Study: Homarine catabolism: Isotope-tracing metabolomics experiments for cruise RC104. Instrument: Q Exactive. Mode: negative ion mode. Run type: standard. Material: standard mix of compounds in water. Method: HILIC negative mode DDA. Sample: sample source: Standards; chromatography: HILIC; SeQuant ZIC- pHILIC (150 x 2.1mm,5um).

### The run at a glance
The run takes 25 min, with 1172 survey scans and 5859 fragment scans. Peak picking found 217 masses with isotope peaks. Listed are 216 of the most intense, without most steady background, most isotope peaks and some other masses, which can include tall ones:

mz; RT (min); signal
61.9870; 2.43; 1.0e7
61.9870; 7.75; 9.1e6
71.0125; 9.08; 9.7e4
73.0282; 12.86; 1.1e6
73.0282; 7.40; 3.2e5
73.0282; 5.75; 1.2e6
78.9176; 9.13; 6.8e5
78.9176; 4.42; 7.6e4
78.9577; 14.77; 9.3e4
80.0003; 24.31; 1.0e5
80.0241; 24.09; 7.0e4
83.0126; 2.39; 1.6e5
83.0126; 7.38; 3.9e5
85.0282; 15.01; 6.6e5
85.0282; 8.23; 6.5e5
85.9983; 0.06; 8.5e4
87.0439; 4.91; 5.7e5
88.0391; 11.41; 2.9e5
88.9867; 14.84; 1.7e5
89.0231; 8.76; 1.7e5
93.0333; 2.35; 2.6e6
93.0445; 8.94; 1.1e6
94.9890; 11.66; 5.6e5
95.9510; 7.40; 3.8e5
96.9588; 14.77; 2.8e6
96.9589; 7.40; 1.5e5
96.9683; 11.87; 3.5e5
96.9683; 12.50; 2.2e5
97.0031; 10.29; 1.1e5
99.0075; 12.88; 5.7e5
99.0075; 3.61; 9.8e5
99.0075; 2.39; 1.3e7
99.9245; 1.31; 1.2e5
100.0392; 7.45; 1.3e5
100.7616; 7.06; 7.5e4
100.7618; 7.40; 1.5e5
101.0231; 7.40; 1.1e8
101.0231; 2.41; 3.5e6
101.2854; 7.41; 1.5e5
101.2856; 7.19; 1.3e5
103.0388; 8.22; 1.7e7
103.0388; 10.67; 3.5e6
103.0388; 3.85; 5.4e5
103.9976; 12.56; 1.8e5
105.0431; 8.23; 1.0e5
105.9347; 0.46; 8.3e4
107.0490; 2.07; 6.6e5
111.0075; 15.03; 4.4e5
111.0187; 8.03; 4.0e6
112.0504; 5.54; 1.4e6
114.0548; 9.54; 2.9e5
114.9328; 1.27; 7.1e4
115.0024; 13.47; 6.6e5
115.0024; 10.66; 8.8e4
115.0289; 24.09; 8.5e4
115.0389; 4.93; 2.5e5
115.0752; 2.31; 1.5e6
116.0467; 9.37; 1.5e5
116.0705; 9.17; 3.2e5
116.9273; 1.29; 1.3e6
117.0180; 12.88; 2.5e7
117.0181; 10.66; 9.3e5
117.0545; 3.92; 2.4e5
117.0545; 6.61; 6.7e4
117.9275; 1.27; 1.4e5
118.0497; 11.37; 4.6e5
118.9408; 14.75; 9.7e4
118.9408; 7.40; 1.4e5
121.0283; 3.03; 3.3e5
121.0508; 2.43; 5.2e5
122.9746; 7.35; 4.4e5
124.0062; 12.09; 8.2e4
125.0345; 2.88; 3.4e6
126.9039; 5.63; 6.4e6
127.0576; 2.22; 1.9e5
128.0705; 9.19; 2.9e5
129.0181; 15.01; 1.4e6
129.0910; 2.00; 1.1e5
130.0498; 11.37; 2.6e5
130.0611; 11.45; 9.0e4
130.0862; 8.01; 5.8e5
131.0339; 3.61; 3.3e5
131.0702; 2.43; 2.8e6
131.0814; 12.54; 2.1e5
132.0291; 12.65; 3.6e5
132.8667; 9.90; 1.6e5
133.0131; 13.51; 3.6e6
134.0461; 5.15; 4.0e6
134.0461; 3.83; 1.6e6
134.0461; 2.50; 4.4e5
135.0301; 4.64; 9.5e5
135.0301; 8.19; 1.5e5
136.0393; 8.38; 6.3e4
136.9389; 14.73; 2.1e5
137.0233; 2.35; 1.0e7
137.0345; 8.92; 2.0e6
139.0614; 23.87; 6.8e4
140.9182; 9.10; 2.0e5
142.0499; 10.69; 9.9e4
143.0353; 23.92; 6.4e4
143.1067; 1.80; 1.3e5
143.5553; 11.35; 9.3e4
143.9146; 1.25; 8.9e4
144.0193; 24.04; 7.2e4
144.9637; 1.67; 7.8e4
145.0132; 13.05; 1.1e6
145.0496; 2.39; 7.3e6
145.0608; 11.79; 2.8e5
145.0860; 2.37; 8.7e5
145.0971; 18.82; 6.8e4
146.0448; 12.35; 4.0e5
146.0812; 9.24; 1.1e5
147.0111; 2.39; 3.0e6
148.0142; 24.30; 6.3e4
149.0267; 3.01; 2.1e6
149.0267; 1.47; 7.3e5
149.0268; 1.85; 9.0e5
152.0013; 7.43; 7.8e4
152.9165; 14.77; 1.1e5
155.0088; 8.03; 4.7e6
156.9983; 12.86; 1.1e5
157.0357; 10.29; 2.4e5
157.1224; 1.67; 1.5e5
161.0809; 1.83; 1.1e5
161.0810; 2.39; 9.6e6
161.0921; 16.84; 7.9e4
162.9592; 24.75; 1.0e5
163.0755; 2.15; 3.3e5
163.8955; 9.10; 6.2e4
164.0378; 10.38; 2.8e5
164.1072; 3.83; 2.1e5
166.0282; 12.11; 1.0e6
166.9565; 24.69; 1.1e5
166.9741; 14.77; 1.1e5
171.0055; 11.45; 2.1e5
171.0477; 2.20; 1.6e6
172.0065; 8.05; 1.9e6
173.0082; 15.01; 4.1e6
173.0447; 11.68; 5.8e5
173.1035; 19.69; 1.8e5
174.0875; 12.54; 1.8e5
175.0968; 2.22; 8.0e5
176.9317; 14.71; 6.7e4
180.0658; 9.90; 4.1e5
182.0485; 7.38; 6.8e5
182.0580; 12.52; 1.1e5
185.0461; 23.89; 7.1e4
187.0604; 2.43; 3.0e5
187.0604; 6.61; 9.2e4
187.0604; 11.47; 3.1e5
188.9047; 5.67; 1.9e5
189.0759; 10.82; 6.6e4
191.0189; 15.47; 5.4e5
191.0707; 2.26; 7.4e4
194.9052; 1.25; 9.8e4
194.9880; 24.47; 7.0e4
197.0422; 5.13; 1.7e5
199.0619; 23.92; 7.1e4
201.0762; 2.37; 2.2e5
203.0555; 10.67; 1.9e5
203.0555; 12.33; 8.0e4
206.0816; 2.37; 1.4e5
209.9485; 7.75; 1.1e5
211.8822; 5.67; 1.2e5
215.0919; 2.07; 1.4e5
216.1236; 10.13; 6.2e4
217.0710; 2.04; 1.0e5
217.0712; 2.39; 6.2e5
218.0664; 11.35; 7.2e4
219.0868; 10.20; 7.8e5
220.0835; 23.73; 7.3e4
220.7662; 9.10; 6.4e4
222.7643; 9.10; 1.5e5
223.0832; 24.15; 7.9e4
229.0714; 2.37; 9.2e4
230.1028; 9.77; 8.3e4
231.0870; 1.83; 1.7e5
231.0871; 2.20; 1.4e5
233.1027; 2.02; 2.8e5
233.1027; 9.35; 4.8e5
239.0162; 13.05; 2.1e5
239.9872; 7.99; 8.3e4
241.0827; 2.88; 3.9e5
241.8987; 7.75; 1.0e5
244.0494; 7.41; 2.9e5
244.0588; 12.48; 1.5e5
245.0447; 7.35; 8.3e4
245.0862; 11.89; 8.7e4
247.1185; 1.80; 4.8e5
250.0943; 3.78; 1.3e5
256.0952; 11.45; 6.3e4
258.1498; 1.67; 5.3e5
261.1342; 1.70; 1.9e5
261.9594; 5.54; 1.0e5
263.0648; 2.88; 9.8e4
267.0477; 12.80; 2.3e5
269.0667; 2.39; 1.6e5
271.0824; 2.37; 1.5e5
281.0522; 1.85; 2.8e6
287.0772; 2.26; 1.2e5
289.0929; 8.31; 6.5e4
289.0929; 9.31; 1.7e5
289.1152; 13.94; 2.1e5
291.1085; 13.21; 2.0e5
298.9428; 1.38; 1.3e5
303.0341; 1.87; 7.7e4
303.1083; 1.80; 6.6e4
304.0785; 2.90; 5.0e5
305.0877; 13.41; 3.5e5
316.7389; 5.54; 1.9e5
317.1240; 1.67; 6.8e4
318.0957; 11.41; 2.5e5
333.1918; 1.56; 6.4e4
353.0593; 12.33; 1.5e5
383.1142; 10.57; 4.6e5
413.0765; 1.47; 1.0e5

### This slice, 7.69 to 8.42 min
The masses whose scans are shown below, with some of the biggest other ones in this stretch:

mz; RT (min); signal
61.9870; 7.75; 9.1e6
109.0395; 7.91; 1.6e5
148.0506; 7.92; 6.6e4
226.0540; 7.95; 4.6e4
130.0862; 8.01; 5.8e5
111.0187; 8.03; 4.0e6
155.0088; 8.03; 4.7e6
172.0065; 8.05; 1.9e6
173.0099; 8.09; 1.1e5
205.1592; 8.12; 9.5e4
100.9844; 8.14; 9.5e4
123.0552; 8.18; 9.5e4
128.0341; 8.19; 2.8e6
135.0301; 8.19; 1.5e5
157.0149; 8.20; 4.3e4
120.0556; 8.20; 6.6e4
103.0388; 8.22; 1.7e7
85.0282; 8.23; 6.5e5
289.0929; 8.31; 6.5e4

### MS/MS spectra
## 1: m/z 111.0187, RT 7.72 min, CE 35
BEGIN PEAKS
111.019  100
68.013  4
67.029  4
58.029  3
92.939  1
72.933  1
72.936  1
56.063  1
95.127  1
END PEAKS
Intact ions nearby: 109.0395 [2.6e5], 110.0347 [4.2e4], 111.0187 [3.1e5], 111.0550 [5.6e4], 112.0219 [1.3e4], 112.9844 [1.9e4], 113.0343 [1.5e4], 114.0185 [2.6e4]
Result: Losses from the precursor: HNCO to 68.013, CO2 to 67.029. Small ions: 68.013 C3H2NO-, 67.029 C3H3N2-. Formula: undetermined. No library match.

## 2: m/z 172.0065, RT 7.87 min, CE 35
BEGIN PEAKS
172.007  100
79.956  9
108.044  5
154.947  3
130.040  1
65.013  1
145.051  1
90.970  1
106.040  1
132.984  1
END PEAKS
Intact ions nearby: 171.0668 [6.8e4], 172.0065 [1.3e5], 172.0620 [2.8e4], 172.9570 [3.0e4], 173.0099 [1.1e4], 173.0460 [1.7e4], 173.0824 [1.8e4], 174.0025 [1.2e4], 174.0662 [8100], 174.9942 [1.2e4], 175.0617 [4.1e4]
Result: Reads as inorganic or metal-containing ion. Confidence 0.80.

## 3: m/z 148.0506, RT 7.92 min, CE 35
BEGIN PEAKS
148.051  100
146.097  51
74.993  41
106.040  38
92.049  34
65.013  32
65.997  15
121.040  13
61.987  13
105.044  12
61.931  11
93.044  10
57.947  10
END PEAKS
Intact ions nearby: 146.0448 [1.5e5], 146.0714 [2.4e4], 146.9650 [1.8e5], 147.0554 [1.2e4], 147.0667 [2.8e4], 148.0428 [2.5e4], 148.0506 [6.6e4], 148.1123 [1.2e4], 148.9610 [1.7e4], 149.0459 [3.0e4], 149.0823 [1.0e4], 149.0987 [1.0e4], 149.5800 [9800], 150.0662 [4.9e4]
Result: Losses from the precursor: HCN to 121.040, C2H2O to 106.040, HNCO to 105.044. Small ions: 105.044 C6H5N2-, 92.049 C6H6N-. Formula: undetermined. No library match.

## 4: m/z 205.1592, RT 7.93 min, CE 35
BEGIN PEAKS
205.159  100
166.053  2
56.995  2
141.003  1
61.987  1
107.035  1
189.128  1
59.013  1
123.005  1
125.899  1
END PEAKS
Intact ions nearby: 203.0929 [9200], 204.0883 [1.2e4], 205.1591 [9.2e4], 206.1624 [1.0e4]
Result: Ion formula probably C14H21O-. A better scan would help confirm this.

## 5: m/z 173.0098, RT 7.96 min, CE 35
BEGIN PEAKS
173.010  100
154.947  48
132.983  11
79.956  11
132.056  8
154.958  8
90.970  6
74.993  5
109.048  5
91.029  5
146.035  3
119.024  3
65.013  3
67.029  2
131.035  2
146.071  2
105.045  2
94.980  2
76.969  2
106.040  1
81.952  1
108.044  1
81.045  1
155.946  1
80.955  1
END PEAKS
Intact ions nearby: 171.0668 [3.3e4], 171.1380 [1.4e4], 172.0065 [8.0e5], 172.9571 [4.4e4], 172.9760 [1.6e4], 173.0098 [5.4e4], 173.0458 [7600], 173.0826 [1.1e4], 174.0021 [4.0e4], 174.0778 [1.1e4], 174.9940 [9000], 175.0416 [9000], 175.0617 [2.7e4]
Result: Small ions: 91.029 C5H3N2-, 67.029 C3H3N2-. Formula: undetermined. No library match. The spectrum may be mixed.

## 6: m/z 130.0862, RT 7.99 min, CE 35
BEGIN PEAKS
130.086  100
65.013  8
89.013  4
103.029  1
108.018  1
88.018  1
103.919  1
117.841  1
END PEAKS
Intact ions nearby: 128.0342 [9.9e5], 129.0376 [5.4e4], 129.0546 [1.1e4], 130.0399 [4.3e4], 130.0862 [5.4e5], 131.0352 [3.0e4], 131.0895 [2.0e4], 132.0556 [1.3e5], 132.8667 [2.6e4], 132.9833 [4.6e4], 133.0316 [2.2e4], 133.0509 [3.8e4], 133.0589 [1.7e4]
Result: Ion formula probably C6H12NO2-. A better scan would help confirm this.

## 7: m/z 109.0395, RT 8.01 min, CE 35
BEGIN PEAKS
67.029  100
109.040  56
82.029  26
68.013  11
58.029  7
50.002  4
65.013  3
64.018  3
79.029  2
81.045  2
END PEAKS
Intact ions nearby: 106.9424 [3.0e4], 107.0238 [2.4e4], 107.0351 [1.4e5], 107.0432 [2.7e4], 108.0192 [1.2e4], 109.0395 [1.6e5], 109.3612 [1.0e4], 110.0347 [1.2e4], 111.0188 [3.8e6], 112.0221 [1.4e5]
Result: Losses from the precursor: HCN to 82.029, C2H2O to 67.029. Small ions: 82.029 C4H4NO-, 68.013 C3H2NO-, 67.029 C3H3N2-. Formula: undetermined. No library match.

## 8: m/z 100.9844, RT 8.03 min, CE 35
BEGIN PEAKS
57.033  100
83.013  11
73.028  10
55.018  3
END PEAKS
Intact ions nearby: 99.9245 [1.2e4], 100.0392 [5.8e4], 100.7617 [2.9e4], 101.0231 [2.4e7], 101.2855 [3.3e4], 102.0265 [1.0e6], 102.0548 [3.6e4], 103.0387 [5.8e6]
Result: Formula: undetermined. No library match. The spectrum may be mixed.

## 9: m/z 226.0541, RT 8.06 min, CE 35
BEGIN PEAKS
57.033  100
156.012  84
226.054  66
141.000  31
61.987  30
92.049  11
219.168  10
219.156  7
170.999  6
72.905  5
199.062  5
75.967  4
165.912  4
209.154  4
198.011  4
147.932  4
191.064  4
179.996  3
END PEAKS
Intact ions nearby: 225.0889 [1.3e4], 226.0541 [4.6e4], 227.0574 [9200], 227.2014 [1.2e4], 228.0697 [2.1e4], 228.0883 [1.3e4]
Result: Ion formula probably C10H12NO3S-. Confidence 0.64.

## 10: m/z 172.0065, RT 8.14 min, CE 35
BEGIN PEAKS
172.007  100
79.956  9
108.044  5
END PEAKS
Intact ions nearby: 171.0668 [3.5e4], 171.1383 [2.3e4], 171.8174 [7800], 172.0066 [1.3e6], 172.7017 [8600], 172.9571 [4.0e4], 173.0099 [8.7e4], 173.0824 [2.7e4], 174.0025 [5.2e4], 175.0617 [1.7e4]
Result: Ion C6H6NO3S-, likely [M-H]- of C6H7NO3S; structure open. Confidence 0.94.
Chance of each structure for C6H7NO3S [M-H]-: Metanilic acid, Nc1cccc(S(=O)(=O)O)c1: 0.14; Aniline-2-sulfonic acid, Nc1ccccc1S(=O)(=O)O: 0.12; Sulfanilic acid, Nc1ccc(S(=O)(=O)O)cc1: 0.09; 4-methylpyridine-3-sulfonic acid, Cc1ccncc1S(=O)(=O)O: 0.04; Cc1ccn(O)c(=S(=O)=O)c1: 0.03; other: 0.58

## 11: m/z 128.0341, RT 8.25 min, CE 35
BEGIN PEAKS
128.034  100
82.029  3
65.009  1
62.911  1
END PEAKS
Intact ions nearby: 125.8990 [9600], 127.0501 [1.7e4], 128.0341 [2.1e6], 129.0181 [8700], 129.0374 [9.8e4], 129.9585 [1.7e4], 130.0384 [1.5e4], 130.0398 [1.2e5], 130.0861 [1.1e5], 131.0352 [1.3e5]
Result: Losses from the precursor: CH2O2 to 82.029. The ion is C5H6NO3-. A better scan would help confirm this. Confidence 0.92.

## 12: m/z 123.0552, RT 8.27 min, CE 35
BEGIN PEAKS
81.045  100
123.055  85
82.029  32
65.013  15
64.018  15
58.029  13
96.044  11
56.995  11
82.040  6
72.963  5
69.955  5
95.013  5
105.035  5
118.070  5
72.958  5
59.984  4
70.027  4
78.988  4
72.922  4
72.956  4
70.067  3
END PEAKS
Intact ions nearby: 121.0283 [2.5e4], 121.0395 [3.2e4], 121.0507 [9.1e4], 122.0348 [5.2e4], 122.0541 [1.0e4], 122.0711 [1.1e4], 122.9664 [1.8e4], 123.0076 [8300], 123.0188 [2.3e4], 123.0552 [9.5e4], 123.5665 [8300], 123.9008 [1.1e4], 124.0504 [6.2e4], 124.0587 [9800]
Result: Losses from the precursor: HCN to 96.044, C2H2O to 81.045. Small ions: 82.040 C3H4N3-, 82.029 C4H4NO-, 81.045 C4H5N2-. Formula: undetermined. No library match.

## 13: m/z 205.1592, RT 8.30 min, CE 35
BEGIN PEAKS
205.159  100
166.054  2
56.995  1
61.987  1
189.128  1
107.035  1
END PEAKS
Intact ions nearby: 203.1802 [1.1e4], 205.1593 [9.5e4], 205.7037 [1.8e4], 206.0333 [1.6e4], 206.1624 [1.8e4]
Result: Ion formula probably C14H21O-.

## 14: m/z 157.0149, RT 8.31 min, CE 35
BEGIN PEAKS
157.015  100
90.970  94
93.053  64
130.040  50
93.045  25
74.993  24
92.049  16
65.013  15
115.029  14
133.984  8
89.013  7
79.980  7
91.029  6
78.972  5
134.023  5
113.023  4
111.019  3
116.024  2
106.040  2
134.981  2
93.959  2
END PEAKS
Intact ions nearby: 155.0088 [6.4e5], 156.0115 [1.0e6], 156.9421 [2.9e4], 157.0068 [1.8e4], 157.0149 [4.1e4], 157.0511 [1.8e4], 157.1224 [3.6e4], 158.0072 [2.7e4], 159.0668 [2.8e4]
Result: Small ions: 93.045 C5H5N2-, 92.049 C6H6N-, 91.029 C5H3N2-. Formula: undetermined. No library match. The spectrum may be mixed.

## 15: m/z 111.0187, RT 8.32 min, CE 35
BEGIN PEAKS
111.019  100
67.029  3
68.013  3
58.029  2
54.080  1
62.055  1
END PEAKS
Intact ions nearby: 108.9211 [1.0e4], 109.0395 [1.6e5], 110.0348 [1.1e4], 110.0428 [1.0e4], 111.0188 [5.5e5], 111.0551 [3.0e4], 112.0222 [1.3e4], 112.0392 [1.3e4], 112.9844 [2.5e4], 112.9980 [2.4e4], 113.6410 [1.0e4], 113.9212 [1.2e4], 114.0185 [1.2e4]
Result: Losses from the precursor: HNCO to 68.013, CO2 to 67.029. Small ions: 68.013 C3H2NO-, 67.029 C3H3N2-. Formula: undetermined. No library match.

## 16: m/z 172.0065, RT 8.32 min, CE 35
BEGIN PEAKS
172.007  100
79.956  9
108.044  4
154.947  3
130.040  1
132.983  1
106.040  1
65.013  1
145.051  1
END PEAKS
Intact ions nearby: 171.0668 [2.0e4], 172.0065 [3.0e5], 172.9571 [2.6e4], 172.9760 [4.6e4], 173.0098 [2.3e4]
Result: Reads as inorganic or metal-containing ion. Confidence 0.80.

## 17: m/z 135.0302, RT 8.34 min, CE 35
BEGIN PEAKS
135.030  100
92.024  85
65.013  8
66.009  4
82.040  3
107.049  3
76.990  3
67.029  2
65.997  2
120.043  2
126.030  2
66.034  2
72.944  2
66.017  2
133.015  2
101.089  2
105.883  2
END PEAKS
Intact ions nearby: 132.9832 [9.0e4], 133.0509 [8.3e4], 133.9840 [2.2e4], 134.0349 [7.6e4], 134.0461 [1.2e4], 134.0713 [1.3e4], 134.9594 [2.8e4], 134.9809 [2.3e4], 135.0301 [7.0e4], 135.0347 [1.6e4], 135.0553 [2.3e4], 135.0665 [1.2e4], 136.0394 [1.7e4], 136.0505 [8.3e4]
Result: Losses from the precursor: HNCO to 92.024. Ion formula probably C5H3N4O-. A better scan would help confirm this. Confidence 0.87. The spectrum may be mixed.

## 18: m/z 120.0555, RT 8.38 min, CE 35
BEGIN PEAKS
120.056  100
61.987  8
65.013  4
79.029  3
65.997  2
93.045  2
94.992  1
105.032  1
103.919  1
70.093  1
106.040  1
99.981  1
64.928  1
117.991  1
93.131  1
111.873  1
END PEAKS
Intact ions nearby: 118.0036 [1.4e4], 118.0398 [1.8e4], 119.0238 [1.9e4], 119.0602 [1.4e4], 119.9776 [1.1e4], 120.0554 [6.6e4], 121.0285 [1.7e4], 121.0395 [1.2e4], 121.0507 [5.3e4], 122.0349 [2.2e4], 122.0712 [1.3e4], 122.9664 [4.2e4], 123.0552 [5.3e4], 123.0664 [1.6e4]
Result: Losses from the precursor: HCN to 93.045. Small ions: 93.045 C5H5N2-, 79.029 C4H3N2-. Formula: undetermined. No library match.

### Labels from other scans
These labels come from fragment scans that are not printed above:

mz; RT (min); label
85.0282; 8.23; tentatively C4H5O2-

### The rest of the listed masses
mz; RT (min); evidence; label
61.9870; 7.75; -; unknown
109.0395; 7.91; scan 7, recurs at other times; unknown (perhaps background, or a peak's tail)
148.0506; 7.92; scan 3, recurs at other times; unknown (perhaps background, or a peak's tail)
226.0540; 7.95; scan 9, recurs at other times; tentatively C10H12NO3S- (perhaps background, or a peak's tail)
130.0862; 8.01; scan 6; tentatively C6H12NO2-
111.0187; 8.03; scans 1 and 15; unknown
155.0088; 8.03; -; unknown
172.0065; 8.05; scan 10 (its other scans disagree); probably C6H7NO3S [M-H]-
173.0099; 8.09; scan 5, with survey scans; probably an isotope peak of 172.0065
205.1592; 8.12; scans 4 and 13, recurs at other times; tentatively C14H21O- (perhaps background, or a peak's tail)
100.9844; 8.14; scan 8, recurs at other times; unknown (perhaps background, or a peak's tail)
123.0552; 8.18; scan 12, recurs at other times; unknown (perhaps background, or a peak's tail)
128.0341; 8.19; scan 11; probably C5H6NO3-
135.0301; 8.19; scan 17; tentatively C5H3N4O- (the spectrum may be mixed)
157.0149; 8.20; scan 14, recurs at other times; unknown (perhaps background, or a peak's tail)
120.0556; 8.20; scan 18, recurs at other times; unknown (perhaps background, or a peak's tail)
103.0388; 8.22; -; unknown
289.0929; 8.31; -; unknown